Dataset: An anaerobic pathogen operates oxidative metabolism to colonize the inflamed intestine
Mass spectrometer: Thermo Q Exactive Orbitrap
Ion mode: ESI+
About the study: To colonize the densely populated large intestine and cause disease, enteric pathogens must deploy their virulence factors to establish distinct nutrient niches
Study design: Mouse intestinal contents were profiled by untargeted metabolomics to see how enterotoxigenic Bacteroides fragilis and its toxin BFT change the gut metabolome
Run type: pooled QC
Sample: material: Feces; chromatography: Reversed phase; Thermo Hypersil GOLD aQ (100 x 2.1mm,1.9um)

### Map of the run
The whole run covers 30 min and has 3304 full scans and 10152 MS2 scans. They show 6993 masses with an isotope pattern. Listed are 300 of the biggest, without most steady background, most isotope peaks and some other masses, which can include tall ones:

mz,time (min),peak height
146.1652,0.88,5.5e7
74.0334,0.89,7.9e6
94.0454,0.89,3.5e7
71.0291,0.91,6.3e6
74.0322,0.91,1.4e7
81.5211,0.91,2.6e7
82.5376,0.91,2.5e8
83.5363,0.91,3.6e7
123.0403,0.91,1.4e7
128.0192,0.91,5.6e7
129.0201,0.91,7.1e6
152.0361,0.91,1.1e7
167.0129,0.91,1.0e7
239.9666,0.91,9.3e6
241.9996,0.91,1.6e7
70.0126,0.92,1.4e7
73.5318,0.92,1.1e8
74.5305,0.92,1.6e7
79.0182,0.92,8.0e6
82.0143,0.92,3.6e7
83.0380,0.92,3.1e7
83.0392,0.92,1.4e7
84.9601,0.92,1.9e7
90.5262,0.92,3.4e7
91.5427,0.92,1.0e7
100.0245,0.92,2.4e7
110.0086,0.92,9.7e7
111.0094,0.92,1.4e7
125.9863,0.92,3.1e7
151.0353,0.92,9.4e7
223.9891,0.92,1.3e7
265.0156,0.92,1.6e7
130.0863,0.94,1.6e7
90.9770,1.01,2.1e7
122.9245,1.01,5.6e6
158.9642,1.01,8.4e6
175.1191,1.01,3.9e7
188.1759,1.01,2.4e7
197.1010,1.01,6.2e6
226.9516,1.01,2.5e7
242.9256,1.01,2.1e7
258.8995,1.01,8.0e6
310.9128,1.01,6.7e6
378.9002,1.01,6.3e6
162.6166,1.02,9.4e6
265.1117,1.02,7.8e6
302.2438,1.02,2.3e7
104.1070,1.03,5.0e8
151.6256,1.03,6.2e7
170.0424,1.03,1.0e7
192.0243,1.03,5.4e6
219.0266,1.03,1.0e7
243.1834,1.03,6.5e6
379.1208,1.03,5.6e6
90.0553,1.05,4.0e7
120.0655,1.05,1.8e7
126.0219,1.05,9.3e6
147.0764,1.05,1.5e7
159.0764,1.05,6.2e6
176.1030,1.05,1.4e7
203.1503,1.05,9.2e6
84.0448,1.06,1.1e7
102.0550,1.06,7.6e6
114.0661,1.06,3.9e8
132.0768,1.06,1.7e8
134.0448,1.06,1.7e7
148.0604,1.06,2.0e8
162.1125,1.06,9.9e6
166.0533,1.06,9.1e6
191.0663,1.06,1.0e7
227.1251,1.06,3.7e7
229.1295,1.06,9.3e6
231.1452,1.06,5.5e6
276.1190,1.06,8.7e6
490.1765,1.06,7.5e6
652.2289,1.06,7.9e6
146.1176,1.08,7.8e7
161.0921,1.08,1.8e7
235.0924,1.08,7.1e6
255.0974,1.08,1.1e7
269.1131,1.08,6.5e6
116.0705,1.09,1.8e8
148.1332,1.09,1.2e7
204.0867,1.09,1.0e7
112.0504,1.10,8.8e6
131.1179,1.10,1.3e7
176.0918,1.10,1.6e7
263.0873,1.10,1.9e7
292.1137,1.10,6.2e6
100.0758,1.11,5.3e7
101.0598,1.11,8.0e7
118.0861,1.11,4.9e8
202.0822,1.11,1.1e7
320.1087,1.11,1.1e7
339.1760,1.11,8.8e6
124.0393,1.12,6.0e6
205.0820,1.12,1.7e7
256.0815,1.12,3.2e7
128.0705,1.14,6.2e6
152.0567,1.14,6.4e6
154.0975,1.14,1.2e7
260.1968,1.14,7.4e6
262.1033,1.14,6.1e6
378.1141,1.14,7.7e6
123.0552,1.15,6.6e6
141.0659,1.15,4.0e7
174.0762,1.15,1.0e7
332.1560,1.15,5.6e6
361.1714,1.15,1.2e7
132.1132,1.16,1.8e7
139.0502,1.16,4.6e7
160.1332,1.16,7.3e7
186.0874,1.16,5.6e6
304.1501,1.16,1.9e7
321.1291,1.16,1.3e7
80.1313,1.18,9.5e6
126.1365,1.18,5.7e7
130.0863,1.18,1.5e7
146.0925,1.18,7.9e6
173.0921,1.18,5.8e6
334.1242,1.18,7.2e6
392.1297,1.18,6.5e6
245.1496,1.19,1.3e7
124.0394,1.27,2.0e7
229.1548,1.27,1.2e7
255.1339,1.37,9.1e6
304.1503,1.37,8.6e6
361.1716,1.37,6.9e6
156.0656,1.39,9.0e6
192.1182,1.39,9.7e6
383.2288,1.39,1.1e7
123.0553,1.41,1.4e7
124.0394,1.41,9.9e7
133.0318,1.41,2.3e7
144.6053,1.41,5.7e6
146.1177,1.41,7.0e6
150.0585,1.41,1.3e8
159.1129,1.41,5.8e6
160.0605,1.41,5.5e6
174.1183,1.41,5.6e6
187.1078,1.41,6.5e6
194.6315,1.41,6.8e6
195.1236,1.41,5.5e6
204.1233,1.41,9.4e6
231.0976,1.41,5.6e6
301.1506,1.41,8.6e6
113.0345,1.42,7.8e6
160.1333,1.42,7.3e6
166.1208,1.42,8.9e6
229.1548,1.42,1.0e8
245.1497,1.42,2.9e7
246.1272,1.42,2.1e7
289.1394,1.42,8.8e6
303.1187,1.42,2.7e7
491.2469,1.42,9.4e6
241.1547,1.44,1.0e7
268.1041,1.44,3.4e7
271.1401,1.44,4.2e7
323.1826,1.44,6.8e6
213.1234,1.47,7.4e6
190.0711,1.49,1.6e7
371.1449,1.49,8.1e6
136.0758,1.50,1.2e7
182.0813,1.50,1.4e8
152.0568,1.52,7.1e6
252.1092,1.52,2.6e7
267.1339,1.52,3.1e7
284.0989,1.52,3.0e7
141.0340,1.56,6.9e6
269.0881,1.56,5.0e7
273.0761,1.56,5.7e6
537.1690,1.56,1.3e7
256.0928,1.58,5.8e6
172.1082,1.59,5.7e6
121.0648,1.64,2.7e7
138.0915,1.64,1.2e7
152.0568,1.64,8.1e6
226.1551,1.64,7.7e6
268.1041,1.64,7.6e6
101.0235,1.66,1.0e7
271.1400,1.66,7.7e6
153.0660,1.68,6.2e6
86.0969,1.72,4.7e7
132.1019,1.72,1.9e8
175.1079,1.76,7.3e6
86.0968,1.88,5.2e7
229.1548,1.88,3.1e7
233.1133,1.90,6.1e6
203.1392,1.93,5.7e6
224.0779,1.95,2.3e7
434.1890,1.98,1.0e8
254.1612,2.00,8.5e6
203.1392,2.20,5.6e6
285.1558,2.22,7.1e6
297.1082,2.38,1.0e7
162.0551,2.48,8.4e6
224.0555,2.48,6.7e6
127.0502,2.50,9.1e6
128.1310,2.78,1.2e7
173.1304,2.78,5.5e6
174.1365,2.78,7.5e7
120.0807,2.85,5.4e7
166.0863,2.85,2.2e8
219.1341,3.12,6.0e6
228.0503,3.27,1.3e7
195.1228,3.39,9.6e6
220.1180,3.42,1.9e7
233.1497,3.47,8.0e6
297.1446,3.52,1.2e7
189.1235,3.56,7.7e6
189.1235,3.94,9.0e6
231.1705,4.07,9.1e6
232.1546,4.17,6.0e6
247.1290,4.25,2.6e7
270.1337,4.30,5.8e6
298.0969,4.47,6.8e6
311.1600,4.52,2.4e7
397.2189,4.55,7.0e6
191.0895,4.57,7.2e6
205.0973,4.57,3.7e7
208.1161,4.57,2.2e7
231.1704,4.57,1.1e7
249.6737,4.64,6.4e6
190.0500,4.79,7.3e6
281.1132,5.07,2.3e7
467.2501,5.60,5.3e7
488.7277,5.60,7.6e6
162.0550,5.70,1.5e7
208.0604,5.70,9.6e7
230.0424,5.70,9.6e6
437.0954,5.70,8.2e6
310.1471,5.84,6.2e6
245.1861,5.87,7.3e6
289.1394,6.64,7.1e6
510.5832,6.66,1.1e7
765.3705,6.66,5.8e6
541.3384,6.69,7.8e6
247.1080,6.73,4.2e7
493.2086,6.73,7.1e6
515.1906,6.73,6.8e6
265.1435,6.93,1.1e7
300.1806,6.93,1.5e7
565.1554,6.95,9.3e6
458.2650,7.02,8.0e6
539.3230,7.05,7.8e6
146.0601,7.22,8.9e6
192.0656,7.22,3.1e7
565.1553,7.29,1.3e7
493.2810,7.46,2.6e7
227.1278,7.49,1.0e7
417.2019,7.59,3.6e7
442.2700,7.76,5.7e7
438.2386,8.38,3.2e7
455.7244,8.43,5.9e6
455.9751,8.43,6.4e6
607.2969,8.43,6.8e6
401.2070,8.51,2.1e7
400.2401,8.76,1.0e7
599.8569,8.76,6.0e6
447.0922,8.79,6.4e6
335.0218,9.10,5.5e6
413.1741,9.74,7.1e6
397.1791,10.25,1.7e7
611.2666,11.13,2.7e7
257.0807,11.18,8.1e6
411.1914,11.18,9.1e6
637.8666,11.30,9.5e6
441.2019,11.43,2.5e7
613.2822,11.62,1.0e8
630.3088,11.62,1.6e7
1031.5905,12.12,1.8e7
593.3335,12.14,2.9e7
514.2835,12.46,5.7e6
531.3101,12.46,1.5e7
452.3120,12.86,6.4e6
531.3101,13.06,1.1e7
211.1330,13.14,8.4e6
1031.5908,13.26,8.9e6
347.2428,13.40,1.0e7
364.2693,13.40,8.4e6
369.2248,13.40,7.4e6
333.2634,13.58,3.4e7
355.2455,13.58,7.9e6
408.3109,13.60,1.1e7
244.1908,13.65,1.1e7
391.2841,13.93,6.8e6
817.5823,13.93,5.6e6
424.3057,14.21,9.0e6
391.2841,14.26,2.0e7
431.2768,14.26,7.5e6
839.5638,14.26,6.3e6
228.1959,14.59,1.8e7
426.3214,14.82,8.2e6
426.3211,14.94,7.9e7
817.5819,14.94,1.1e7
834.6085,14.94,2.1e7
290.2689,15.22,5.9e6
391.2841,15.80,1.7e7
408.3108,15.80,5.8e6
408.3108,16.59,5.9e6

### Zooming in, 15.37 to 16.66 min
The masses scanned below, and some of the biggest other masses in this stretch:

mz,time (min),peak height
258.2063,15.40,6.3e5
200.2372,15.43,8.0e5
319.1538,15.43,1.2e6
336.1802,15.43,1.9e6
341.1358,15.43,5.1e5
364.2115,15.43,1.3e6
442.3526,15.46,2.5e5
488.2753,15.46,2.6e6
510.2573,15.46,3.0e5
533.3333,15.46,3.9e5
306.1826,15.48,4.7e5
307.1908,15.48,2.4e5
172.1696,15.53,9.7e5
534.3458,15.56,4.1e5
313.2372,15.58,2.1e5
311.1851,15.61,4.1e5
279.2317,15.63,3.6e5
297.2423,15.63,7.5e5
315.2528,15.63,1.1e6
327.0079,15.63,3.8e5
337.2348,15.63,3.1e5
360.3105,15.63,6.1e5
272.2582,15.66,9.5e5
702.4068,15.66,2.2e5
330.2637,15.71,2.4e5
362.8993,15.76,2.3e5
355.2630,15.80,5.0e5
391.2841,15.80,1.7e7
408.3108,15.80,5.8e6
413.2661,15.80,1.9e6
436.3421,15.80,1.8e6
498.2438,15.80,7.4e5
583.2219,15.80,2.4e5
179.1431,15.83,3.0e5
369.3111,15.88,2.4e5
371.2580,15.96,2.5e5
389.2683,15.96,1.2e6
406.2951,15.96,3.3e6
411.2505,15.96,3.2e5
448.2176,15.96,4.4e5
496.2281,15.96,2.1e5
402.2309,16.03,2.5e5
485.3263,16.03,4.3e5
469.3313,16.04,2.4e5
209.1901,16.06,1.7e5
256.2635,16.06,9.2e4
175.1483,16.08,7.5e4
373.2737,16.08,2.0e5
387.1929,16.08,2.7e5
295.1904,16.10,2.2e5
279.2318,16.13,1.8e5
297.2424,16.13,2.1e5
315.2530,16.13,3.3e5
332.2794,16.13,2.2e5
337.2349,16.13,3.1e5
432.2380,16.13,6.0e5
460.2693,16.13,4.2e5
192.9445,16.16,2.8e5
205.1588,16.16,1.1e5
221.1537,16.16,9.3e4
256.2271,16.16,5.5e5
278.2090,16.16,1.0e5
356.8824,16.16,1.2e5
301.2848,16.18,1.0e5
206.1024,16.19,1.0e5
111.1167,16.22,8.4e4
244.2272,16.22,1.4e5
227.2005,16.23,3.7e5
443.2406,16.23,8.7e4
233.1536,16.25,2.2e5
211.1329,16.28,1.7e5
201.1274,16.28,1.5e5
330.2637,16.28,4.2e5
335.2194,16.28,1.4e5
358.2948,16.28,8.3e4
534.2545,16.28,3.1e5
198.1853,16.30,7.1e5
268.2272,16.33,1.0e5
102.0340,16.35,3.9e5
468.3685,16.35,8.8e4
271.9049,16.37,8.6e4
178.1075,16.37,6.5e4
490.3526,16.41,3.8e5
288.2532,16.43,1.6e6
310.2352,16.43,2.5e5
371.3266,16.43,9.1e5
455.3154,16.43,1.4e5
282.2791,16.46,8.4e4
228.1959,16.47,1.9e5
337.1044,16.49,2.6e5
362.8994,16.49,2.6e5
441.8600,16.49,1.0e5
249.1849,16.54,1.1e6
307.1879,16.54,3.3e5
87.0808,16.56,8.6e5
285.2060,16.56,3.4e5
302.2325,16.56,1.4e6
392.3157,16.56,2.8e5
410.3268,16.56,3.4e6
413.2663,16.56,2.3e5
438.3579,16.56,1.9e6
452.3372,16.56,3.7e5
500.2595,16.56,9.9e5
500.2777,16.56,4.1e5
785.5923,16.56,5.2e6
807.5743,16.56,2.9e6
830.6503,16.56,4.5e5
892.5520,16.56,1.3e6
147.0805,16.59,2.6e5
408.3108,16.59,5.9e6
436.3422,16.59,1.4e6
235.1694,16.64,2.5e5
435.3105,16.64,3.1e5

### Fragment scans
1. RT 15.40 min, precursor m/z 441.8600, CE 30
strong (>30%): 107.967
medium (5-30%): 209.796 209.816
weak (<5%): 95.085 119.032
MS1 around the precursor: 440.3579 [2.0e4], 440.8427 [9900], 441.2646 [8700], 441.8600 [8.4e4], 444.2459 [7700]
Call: Reads as inorganic or metal-containing ion.

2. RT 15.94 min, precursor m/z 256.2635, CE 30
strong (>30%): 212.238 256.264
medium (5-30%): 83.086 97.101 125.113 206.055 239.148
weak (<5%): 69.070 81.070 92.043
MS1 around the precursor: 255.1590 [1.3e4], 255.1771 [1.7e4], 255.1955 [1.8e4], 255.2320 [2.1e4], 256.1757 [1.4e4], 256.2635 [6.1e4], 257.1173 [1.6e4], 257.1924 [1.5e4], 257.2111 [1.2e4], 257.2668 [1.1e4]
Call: Ion formula C16H34NO+; adduct and structure open.

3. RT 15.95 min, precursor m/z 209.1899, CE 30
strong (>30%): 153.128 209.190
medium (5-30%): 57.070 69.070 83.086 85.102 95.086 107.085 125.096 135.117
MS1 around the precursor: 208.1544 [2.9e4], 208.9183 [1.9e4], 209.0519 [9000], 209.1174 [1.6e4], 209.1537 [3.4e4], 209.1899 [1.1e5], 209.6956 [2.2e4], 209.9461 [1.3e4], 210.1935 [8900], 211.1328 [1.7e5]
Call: Ion formula C14H25O+; adduct and structure open.

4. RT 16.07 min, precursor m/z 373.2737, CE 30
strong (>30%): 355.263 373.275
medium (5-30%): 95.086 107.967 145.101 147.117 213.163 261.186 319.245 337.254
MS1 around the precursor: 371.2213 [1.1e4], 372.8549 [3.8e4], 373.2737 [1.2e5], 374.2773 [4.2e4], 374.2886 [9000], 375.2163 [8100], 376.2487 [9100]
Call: Fragments: 355.263 C24H35O2+, 337.254 C24H33O+, 261.186 C17H25O2+. Ion formula C24H37O3+; adduct and structure open. Class: Steroids and steroid derivatives.

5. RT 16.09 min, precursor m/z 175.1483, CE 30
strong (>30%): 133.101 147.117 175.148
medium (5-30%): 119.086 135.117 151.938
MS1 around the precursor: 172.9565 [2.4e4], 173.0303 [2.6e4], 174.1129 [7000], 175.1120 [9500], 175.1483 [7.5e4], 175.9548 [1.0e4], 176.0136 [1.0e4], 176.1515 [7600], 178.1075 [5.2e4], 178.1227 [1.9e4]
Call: Ion formula C13H19+; adduct and structure open.

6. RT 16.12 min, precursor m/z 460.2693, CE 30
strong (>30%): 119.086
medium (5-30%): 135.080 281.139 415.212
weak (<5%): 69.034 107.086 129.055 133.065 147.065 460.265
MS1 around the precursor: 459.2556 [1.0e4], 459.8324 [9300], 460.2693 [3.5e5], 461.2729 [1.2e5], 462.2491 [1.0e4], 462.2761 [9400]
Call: Precursor ion composition C26H38NO6+; no structure assigned.

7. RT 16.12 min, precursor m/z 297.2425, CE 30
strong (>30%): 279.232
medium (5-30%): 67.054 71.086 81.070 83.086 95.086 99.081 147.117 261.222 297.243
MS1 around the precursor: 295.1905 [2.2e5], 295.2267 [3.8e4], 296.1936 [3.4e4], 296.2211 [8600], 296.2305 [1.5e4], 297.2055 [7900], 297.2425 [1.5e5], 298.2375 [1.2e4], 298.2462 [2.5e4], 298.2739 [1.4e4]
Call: Peaks explained: 279.232 C18H31O2+, 261.222 C18H29O+, 99.081 C6H11O+, 95.086 C7H11+, 81.070 C6H9+, 71.086 C5H11+. Ion formula C18H33O3+; adduct and structure open.

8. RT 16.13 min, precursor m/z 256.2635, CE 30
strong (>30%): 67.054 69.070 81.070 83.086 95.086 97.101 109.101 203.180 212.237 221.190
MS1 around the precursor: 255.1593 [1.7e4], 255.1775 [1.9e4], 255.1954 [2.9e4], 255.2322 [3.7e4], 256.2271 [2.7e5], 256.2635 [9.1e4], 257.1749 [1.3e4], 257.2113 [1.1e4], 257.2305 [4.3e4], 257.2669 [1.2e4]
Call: Ion formula C16H34NO+; adduct and structure open.

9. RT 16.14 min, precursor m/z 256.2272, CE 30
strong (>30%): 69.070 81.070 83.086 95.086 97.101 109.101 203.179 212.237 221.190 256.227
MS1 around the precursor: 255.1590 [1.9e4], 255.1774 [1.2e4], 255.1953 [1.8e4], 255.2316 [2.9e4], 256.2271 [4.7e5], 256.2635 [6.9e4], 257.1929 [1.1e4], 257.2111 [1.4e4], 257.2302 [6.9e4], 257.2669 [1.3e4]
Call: Peaks explained: 212.237 C14H30N+, 95.086 C7H11+. Ion formula C15H30NO2+; adduct and structure open.

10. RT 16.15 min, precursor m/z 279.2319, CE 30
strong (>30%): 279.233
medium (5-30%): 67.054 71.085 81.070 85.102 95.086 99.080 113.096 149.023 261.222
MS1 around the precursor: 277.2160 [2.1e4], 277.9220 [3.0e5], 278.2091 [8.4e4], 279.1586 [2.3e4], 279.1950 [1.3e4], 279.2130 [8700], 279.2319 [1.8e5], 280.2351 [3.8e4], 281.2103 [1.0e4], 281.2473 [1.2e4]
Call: Appears at about the same time as scan 7, whose fragments include this mass, so it may be a piece broken off in the ion source. From this scan alone: Ion formula C18H31O2+; adduct and structure open.

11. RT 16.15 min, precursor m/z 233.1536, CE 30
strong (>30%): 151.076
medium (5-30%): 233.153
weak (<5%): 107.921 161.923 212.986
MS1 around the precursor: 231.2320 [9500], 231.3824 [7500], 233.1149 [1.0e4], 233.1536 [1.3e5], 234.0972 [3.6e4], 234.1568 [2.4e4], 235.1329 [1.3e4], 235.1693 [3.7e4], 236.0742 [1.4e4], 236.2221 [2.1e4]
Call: Ion formula C15H21O2+; adduct and structure open.

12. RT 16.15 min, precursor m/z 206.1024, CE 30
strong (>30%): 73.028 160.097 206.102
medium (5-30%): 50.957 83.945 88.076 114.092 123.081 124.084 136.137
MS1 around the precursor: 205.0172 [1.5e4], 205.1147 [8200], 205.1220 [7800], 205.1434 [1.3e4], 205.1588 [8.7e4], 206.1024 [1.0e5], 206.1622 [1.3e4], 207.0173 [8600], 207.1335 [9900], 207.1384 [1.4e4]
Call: C8H16NO5+; most likely C8H15NO5 as [M+H]+. No structure assigned. Class: Carboxylic acids and derivatives.
Candidates for C8H15NO5 [M+H]+, with the chance of each:
O=COCCN(CCO)CCOC=O (in silico) 12%
something else 88%

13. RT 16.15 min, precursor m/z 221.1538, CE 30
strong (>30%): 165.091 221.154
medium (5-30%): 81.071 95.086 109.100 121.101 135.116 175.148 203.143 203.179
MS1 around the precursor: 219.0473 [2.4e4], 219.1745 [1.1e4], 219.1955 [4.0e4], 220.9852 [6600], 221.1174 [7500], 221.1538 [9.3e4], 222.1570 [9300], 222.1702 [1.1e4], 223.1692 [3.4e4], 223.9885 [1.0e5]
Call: Ion formula C14H21O2+; adduct and structure open.

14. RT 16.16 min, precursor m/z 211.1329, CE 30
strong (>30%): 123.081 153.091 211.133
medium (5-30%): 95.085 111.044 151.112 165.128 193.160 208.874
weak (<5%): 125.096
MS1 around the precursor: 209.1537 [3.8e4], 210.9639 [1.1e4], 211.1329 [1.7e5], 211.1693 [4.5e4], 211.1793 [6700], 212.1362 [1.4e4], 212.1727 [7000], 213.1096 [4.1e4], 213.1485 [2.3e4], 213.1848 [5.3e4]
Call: Assigned product ions: 153.091 C9H13O2+, 123.081 C8H11O+, 111.044 C6H7O2+. Ion formula C12H19O3+; adduct and structure open.

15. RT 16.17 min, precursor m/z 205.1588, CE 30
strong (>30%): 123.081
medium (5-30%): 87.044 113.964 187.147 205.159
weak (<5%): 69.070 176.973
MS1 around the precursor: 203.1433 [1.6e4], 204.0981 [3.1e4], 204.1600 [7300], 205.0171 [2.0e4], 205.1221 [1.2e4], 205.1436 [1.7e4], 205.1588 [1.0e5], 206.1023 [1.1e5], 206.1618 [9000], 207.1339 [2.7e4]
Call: Ion formula C14H21O+; adduct and structure open.
Candidates for C14H20O [M+H]+, with the chance of each:
Cyclomenol, Cc1cc(C)c(C2CCCCC2)c(O)c1 17%
something else 83%

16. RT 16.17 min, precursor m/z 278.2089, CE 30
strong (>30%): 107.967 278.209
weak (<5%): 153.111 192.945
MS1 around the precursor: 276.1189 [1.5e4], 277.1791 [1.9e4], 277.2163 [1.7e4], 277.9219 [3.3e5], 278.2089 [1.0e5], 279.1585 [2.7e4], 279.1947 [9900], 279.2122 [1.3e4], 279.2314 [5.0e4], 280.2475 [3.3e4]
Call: Ion formula C15H29NNaO2+; adduct and structure open. This ion alone may not settle the call. Some main peaks are unassigned, so the spectrum may be mixed. The spectrum may be mixed.

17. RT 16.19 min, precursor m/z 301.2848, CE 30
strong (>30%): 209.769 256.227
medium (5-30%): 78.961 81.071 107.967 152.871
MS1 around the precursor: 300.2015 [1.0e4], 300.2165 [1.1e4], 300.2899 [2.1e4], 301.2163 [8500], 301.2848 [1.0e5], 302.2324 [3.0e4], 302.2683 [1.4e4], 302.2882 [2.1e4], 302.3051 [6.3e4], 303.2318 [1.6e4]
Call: Neutral losses: C2H7N to 256.227. Ion formula probably C17H37N2O2+. This scan alone may not settle the call.

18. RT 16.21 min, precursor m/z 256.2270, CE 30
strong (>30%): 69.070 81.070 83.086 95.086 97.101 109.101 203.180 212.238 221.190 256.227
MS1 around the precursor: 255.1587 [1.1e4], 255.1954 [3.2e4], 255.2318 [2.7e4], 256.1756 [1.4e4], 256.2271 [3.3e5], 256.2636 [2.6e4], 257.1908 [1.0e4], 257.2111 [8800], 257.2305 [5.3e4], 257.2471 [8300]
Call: Ion formula C15H30NO2+; adduct and structure open.

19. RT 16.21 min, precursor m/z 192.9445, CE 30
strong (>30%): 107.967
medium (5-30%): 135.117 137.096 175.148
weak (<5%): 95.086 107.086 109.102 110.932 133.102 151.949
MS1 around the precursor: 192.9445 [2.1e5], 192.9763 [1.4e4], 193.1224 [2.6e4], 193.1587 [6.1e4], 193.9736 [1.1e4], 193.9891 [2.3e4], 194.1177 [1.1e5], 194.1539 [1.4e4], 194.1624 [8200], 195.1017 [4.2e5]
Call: Formula: undetermined. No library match.

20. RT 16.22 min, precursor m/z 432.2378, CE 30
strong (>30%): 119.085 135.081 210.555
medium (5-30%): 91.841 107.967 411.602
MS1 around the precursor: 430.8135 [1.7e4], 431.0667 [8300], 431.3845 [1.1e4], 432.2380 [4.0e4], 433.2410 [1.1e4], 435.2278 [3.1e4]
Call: Ion formula probably C24H34NO6+.

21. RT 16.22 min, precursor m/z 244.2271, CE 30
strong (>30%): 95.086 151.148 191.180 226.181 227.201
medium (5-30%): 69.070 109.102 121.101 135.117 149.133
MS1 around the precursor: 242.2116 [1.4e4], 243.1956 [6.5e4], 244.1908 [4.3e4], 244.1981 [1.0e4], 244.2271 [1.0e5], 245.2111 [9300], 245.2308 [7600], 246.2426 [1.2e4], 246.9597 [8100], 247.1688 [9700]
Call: Neutral losses: NH3 to 227.201. C14H30NO2+; most likely C14H26O2 as [M+NH4]+. No structure assigned.

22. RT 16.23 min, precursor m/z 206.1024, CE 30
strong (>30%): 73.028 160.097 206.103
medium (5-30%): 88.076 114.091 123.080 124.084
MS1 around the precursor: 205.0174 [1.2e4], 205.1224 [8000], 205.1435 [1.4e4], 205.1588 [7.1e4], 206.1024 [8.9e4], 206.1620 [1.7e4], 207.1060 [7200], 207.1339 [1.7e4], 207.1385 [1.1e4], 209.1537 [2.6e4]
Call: C8H16NO5+; most likely C8H15NO5 as [M+H]+. No structure assigned.
Candidates for C8H15NO5 [M+H]+, with the chance of each:
O=COCCN(CCO)CCOC=O (in silico) 12%
something else 88%

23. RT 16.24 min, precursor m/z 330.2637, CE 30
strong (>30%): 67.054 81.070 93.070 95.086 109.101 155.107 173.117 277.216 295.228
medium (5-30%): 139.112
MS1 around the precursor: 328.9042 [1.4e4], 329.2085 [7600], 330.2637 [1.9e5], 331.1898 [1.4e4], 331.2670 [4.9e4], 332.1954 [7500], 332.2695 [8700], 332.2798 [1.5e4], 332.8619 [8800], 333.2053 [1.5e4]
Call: C18H36NO4+; most likely C18H32O4 as [M+NH4]+. No structure assigned.

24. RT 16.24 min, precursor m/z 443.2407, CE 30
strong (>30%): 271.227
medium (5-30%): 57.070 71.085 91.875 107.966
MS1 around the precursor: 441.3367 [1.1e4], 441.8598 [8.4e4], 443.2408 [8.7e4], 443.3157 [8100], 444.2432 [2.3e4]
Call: Likely the lipid LPG 13:0 (C19H39O9P, [M+H]+).

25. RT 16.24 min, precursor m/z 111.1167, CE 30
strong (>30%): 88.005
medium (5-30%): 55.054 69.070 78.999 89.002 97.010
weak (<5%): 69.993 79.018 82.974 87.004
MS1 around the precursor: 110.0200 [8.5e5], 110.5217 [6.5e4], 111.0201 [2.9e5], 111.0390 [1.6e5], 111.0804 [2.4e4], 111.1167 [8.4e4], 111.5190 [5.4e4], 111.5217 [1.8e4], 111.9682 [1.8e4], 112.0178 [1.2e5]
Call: Ion formula probably C8H15+. Possibly formed in the source. Some main peaks are unassigned, so the spectrum may be mixed. The spectrum may be mixed.

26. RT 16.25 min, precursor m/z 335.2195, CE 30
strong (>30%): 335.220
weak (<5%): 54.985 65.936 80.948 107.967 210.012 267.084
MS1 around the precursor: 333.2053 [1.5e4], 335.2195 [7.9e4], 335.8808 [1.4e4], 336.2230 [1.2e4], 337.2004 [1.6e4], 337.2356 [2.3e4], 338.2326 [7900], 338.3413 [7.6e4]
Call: Ion formula probably C18H32NaO4+. This ion alone may not settle the call.

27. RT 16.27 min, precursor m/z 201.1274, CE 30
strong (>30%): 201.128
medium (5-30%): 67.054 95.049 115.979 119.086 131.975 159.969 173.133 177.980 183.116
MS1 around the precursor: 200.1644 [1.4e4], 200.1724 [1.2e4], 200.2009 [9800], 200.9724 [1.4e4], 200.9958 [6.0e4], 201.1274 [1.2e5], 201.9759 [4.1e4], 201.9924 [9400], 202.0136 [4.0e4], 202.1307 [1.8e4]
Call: Neutral losses: H2O to 183.116, CO to 173.133. Ion formula probably C14H17O+. The call may need more than this one scan.

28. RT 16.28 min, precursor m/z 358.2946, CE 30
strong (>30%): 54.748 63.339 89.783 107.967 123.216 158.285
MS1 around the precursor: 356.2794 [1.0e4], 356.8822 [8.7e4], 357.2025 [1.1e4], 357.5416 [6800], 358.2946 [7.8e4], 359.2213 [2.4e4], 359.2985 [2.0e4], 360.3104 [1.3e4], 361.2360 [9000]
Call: Ion formula probably C20H40NO4+. This scan alone may not settle the call. Some main peaks are unassigned, so the spectrum may be mixed.

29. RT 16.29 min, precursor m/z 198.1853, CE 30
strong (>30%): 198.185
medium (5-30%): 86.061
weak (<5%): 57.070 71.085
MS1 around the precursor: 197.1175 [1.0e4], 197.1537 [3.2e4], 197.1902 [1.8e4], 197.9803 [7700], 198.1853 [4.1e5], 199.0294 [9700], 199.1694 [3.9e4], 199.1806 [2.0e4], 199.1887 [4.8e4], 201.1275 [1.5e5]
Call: Assigned ions: 86.061 C4H8NO+, 57.070 C4H9+. C12H24NO+; most likely C12H23NO as [M+H]+. No structure assigned.
Candidates for C12H23NO [M+H]+, with the chance of each:
N-Octyl-2-pyrrolidone, CCCCCCCCN1CCCC1=O 14%
something else 86%

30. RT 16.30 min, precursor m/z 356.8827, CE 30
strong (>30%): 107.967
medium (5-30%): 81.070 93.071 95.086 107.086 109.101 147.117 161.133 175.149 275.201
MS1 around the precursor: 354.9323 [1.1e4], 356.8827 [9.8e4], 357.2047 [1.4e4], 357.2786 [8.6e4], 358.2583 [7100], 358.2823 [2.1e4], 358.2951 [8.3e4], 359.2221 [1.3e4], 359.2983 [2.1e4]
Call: Low-mass fragments fit 147.117 C11H15+, 109.101 C8H13+, 107.086 C8H11+, 95.086 C7H11+, 81.070 C6H9+. Formula: undetermined. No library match. The spectrum may be mixed.

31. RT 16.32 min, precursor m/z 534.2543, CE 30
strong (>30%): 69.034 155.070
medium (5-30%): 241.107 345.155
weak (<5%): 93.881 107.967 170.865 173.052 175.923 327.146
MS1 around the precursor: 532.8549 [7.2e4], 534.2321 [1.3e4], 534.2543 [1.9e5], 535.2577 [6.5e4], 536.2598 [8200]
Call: Peaks explained: 345.155 C16H25O8+, 155.070 C8H11O3+, 69.034 C4H5O+. C24H40NO12+; most likely C24H36O12 as [M+NH4]+. No structure assigned.
Candidates for C24H36O12 [M+NH4]+, with the chance of each:
CC1CC(=O)OC(C)CC(=O)OC(C)CC(=O)OC(C)CC(=O)OC(C)CC(=O)OC(C)CC(=O)O1 41%
something else 59%

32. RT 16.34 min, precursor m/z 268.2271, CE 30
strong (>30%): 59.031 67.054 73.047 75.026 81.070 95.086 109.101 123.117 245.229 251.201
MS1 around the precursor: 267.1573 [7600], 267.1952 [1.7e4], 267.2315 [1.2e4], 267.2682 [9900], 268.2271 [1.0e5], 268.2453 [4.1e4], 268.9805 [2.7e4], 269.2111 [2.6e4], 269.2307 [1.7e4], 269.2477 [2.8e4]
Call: Ion formula C16H30NO2+; adduct and structure open.

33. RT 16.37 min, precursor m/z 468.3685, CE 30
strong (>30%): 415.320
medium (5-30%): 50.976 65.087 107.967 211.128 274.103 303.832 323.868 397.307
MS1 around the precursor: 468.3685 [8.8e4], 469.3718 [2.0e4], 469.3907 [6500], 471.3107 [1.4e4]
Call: Ion formula probably C27H50NO5+.
Candidates for C27H46O5 [M+NH4]+, with the chance of each:
CCCC1C(O)C2C(CC(O)C3(C)C(C(C)CCC(=O)O)CCC23)C2(C)CCC(O)CC12 4%
CCC1C(O)C2C3CCC(C(CO)CC(C)C(=O)O)C3(C)CCC2C2(C)CCC(O)CC12 (in silico) 4%
CCC1C(O)C2C3CCC(C(C)CCCC(=O)O)C3(C)CC(O)C2C2(C)CCC(O)CC12 3%
something else 89%

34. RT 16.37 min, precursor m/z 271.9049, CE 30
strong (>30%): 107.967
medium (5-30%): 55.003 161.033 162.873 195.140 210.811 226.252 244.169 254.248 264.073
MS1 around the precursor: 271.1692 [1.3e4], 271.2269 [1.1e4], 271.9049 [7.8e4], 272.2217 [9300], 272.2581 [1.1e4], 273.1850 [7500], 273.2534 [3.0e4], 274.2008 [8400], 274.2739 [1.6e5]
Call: Reads as inorganic or metal-containing ion. This scan alone may not settle the call.

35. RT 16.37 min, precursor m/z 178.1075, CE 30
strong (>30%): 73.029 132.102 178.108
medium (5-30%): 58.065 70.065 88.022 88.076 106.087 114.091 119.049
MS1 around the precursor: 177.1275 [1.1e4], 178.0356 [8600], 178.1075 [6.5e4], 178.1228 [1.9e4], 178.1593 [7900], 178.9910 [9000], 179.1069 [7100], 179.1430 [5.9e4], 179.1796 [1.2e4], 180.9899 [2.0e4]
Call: Fragment formulas: 132.102 C6H14NO2+, 88.076 C4H10NO+, 73.029 C3H5O2+, 58.065 C3H8N+. Ion formula C7H16NO4+; adduct and structure open.
Candidates for C7H15NO4 [M+H]+, with the chance of each:
2-[bis(2-hydroxyethyl)amino]ethyl formate, O=COCCN(CCO)CCO 21%
something else 79%

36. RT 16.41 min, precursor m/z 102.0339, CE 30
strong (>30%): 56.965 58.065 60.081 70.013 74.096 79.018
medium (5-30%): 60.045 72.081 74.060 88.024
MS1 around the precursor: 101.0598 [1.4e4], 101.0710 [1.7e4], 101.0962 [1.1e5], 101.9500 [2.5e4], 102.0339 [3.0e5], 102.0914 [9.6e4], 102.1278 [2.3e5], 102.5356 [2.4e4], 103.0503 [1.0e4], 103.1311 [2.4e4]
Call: Formula: undetermined. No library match. The spectrum may be mixed.

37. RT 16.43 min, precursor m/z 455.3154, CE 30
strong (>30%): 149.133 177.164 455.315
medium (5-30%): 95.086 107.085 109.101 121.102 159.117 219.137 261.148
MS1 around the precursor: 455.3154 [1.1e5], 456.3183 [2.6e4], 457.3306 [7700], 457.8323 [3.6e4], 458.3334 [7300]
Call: Assigned product ions: 177.164 C13H21+, 149.133 C11H17+, 121.102 C9H13+. Ion formula C29H43O4+; adduct and structure open.

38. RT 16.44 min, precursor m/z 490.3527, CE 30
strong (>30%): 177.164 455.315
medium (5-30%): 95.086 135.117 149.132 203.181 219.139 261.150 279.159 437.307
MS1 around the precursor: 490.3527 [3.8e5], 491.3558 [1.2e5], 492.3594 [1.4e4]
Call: Fragment formulas: 455.315 C29H43O4+, 177.164 C13H21+. Ion formula C29H48NO5+; adduct and structure open.

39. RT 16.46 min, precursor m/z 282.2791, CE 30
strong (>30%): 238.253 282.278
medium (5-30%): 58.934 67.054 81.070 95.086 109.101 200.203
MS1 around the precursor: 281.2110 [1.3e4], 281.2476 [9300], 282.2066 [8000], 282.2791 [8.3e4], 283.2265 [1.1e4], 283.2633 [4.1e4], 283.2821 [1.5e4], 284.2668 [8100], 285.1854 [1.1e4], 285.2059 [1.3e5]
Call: Ion formula C18H36NO+; adduct and structure open.

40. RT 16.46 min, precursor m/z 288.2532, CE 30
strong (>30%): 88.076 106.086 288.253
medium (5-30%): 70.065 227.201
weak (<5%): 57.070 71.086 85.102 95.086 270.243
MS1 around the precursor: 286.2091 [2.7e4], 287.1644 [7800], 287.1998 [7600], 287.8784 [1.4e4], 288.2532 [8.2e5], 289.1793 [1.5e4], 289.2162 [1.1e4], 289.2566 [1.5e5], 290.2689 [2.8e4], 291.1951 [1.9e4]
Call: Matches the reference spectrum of Lauryl diethanolamide. Formula C16H33NO3, ion [M+H]+, structure C(O)CN(CCO)C(=O)CCCCCCCCCCC. Chain isomers are possible.

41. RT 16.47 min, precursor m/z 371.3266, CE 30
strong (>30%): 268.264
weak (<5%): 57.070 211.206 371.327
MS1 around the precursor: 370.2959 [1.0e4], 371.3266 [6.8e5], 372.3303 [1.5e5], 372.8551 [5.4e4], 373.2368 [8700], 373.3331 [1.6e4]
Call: Ion formula C21H43N2O3+; adduct and structure open.

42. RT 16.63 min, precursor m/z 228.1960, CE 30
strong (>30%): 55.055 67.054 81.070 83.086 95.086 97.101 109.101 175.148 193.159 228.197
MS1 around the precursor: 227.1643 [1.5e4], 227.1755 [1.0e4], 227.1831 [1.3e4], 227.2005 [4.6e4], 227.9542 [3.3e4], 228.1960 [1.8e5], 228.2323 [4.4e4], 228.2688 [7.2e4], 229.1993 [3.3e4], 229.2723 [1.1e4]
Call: Ion formula C13H26NO2+; adduct and structure open.

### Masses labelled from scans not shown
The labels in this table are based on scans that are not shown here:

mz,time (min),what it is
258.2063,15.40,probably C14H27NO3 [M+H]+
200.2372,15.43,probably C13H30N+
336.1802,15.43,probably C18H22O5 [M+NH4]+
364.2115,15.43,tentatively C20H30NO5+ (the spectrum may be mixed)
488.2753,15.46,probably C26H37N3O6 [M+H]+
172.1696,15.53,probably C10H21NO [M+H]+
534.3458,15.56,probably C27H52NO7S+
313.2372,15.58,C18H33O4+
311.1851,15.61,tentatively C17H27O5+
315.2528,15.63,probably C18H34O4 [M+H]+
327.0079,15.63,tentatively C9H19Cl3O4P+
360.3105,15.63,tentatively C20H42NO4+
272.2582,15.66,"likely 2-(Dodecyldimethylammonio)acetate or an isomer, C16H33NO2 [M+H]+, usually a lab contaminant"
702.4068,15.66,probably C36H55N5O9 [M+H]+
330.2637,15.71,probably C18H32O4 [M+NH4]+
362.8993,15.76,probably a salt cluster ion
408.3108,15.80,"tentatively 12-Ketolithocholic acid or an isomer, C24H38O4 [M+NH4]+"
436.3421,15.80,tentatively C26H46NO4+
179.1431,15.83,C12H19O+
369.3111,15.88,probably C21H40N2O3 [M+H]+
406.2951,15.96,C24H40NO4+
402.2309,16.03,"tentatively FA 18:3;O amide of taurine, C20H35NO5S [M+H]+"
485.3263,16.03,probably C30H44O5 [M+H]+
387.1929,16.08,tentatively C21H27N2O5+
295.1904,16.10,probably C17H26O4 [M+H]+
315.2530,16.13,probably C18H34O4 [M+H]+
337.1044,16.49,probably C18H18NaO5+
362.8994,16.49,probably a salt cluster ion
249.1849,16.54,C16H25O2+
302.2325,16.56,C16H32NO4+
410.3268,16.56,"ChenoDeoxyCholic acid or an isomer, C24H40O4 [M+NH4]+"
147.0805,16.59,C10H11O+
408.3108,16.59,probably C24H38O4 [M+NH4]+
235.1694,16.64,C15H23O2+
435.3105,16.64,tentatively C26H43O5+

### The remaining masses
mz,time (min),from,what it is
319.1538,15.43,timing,probably [M+H]+ of the molecule that gives 336.1802 (C18H22O5)
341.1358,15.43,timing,probably [M+Na]+ of the molecule that gives 336.1802 (C18H22O5)
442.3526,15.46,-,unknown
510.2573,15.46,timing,probably [M+Na]+ of the molecule that gives 488.2753 (C26H37N3O6)
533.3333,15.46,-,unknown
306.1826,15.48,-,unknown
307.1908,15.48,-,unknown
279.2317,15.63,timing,probably [M+H-2H2O]+ of the molecule that gives 315.2528 (C18H34O4)
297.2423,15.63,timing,probably [M+H-H2O]+ of the molecule that gives 315.2528 (C18H34O4)
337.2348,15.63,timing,probably [M+Na]+ of the molecule that gives 315.2528 (C18H34O4)
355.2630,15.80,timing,probably [M+H-2H2O]+ of the molecule that gives 408.3108 (tentatively 12-Ketolithocholic acid or an isomer)
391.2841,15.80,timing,probably [M+H]+ of the molecule that gives 408.3108 (tentatively 12-Ketolithocholic acid or an isomer)
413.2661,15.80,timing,probably [M+Na]+ of the molecule that gives 408.3108 (tentatively 12-Ketolithocholic acid or an isomer)
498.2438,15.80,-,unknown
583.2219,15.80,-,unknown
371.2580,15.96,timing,probably [M+H-H2O]+ of the molecule that gives 406.2951 (C24H36O4)
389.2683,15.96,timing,probably [M+H]+ of the molecule that gives 406.2951 (C24H36O4)
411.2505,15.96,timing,probably [M+Na]+ of the molecule that gives 406.2951 (C24H36O4)
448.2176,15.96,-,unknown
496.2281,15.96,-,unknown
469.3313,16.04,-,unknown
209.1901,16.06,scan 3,C14H25O+
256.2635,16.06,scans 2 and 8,C16H34NO+
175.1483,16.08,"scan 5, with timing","C13H19+, probably an in-source fragment of the molecule that gives 221.1537 (C14H21O2+)"
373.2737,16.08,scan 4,C24H37O3+
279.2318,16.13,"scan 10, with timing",probably [M+H-2H2O]+ of the molecule that gives 315.2530 (C18H34O4)
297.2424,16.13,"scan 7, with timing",probably [M+H-H2O]+ of the molecule that gives 315.2530 (C18H34O4)
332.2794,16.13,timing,probably [M+NH4]+ of the molecule that gives 315.2530 (C18H34O4)
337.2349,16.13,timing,probably [M+Na]+ of the molecule that gives 315.2530 (C18H34O4)
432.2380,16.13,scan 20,tentatively C24H34NO6+
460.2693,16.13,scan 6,C26H38NO6+
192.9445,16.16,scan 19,unknown
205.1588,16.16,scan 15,C14H21O+
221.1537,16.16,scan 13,C14H21O2+
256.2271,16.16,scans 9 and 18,C15H30NO2+
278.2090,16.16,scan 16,probably C15H29NNaO2+ (the spectrum may be mixed)
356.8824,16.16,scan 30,unknown
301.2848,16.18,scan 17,tentatively C17H37N2O2+
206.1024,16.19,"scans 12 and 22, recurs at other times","probably C8H15NO5 [M+H]+ (perhaps background, or a peak's tail)"
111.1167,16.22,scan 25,tentatively C8H15+ (the spectrum may be mixed)
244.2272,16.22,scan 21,probably C14H26O2 [M+NH4]+
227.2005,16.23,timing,probably [M+H]+ of the molecule that gives 244.2272 (C14H26O2)
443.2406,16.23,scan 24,"likely LPG 13:0, C19H39O9P [M+H]+, often an added standard"
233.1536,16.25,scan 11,C15H21O2+
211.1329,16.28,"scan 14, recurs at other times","C12H19O3+ (perhaps background, or a peak's tail)"
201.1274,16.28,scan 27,tentatively C14H17O+
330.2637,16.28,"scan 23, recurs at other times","probably C18H32O4 [M+NH4]+ (perhaps background, or a peak's tail)"
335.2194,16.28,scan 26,tentatively C18H32NaO4+
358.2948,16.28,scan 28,tentatively C20H40NO4+ (the spectrum may be mixed)
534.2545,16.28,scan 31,probably C24H36O12 [M+NH4]+
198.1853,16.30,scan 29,probably C12H23NO [M+H]+
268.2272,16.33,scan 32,C16H30NO2+
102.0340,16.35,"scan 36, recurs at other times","unknown (perhaps background, or a peak's tail)"
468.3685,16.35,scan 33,tentatively C27H50NO5+
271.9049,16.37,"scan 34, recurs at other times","probably an inorganic or metal-containing ion (perhaps background, or a peak's tail)"
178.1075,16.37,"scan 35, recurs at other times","C7H16NO4+ (perhaps background, or a peak's tail)"
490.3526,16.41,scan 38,C29H48NO5+
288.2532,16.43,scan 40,"putatively Lauryl diethanolamide or an isomer, C16H33NO3 [M+H]+, usually a lab contaminant"
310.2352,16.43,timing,"probably [M+Na]+ of the molecule that gives 288.2532 (putatively Lauryl diethanolamide or an isomer), usually a lab contaminant"
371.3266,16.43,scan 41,C21H43N2O3+
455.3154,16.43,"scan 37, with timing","C29H43O4+, probably an in-source fragment of the molecule that gives 490.3526 (C29H48NO5+)"
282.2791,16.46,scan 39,C18H36NO+
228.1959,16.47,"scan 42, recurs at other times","C13H26NO2+ (perhaps background, or a peak's tail)"
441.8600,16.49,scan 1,probably an inorganic or metal-containing ion
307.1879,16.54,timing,probably [M+Na]+ of the molecule that gives 302.2325 (C16H28O4)
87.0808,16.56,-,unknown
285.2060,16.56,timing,probably [M+H]+ of the molecule that gives 302.2325 (C16H28O4)
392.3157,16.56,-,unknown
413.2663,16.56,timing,probably [M+Na]+ of the molecule that gives 408.3108 (C24H38O4)
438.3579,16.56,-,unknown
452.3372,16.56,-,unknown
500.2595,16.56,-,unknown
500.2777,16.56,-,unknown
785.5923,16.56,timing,probably [2M+H]+ of the molecule that gives 410.3268 (ChenoDeoxyCholic acid or an isomer)
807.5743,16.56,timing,probably [2M+Na]+ of the molecule that gives 410.3268 (ChenoDeoxyCholic acid or an isomer)
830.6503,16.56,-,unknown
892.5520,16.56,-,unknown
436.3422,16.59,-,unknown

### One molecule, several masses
- At 15.43 min, 3 masses probably come from one molecule, C18H22O5: 336.1802 [M+NH4]+, 319.1538 [M+H]+ and 341.1358 [M+Na]+.
- At 15.46 min, 2 masses probably come from one molecule, C26H37N3O6: 488.2753 [M+H]+ and 510.2573 [M+Na]+.
- At 15.63 min, 4 masses probably come from one molecule, C18H34O4: 315.2528 [M+H]+, 337.2348 [M+Na]+, 297.2423 [M+H-H2O]+ and 279.2317 [M+H-2H2O]+.
- At 15.80 min, 4 masses probably come from one molecule, tentatively 12-Ketolithocholic acid or an isomer (C24H38O4): 408.3108 [M+NH4]+, 391.2841 [M+H]+, 413.2661 [M+Na]+ and 355.2630 [M+H-2H2O]+.
- At 15.96 min, 4 masses probably come from one molecule, C24H36O4: 406.2951 [M+NH4]+, 389.2683 [M+H]+, 411.2505 [M+Na]+ and 371.2580 [M+H-H2O]+.
- At 16.13 min, 5 masses probably come from one molecule, C18H34O4: 315.2530 [M+H]+, 337.2349 [M+Na]+, 332.2794 [M+NH4]+, 297.2424 [M+H-H2O]+ and 279.2318 [M+H-2H2O]+.
- At 16.22 min, 2 masses probably come from one molecule, C14H26O2: 244.2272 [M+NH4]+ and 227.2005 [M+H]+.
- At 16.43 min, 2 masses probably come from one molecule, putatively Lauryl diethanolamide or an isomer (C16H33NO3), usually a lab contaminant: 288.2532 [M+H]+ and 310.2352 [M+Na]+.
- At 16.56 min, 3 masses probably come from one molecule, ChenoDeoxyCholic acid or an isomer (C24H40O4): 410.3268 [M+NH4]+, 785.5923 [2M+H]+ and 807.5743 [2M+Na]+.
- At 16.56 min, 3 masses probably come from one molecule, C16H28O4: 302.2325 [M+NH4]+, 285.2060 [M+H]+ and 307.1879 [M+Na]+.
- At 16.59 min, 2 masses probably come from one molecule, C24H38O4: 408.3108 [M+NH4]+ and 413.2663 [M+Na]+.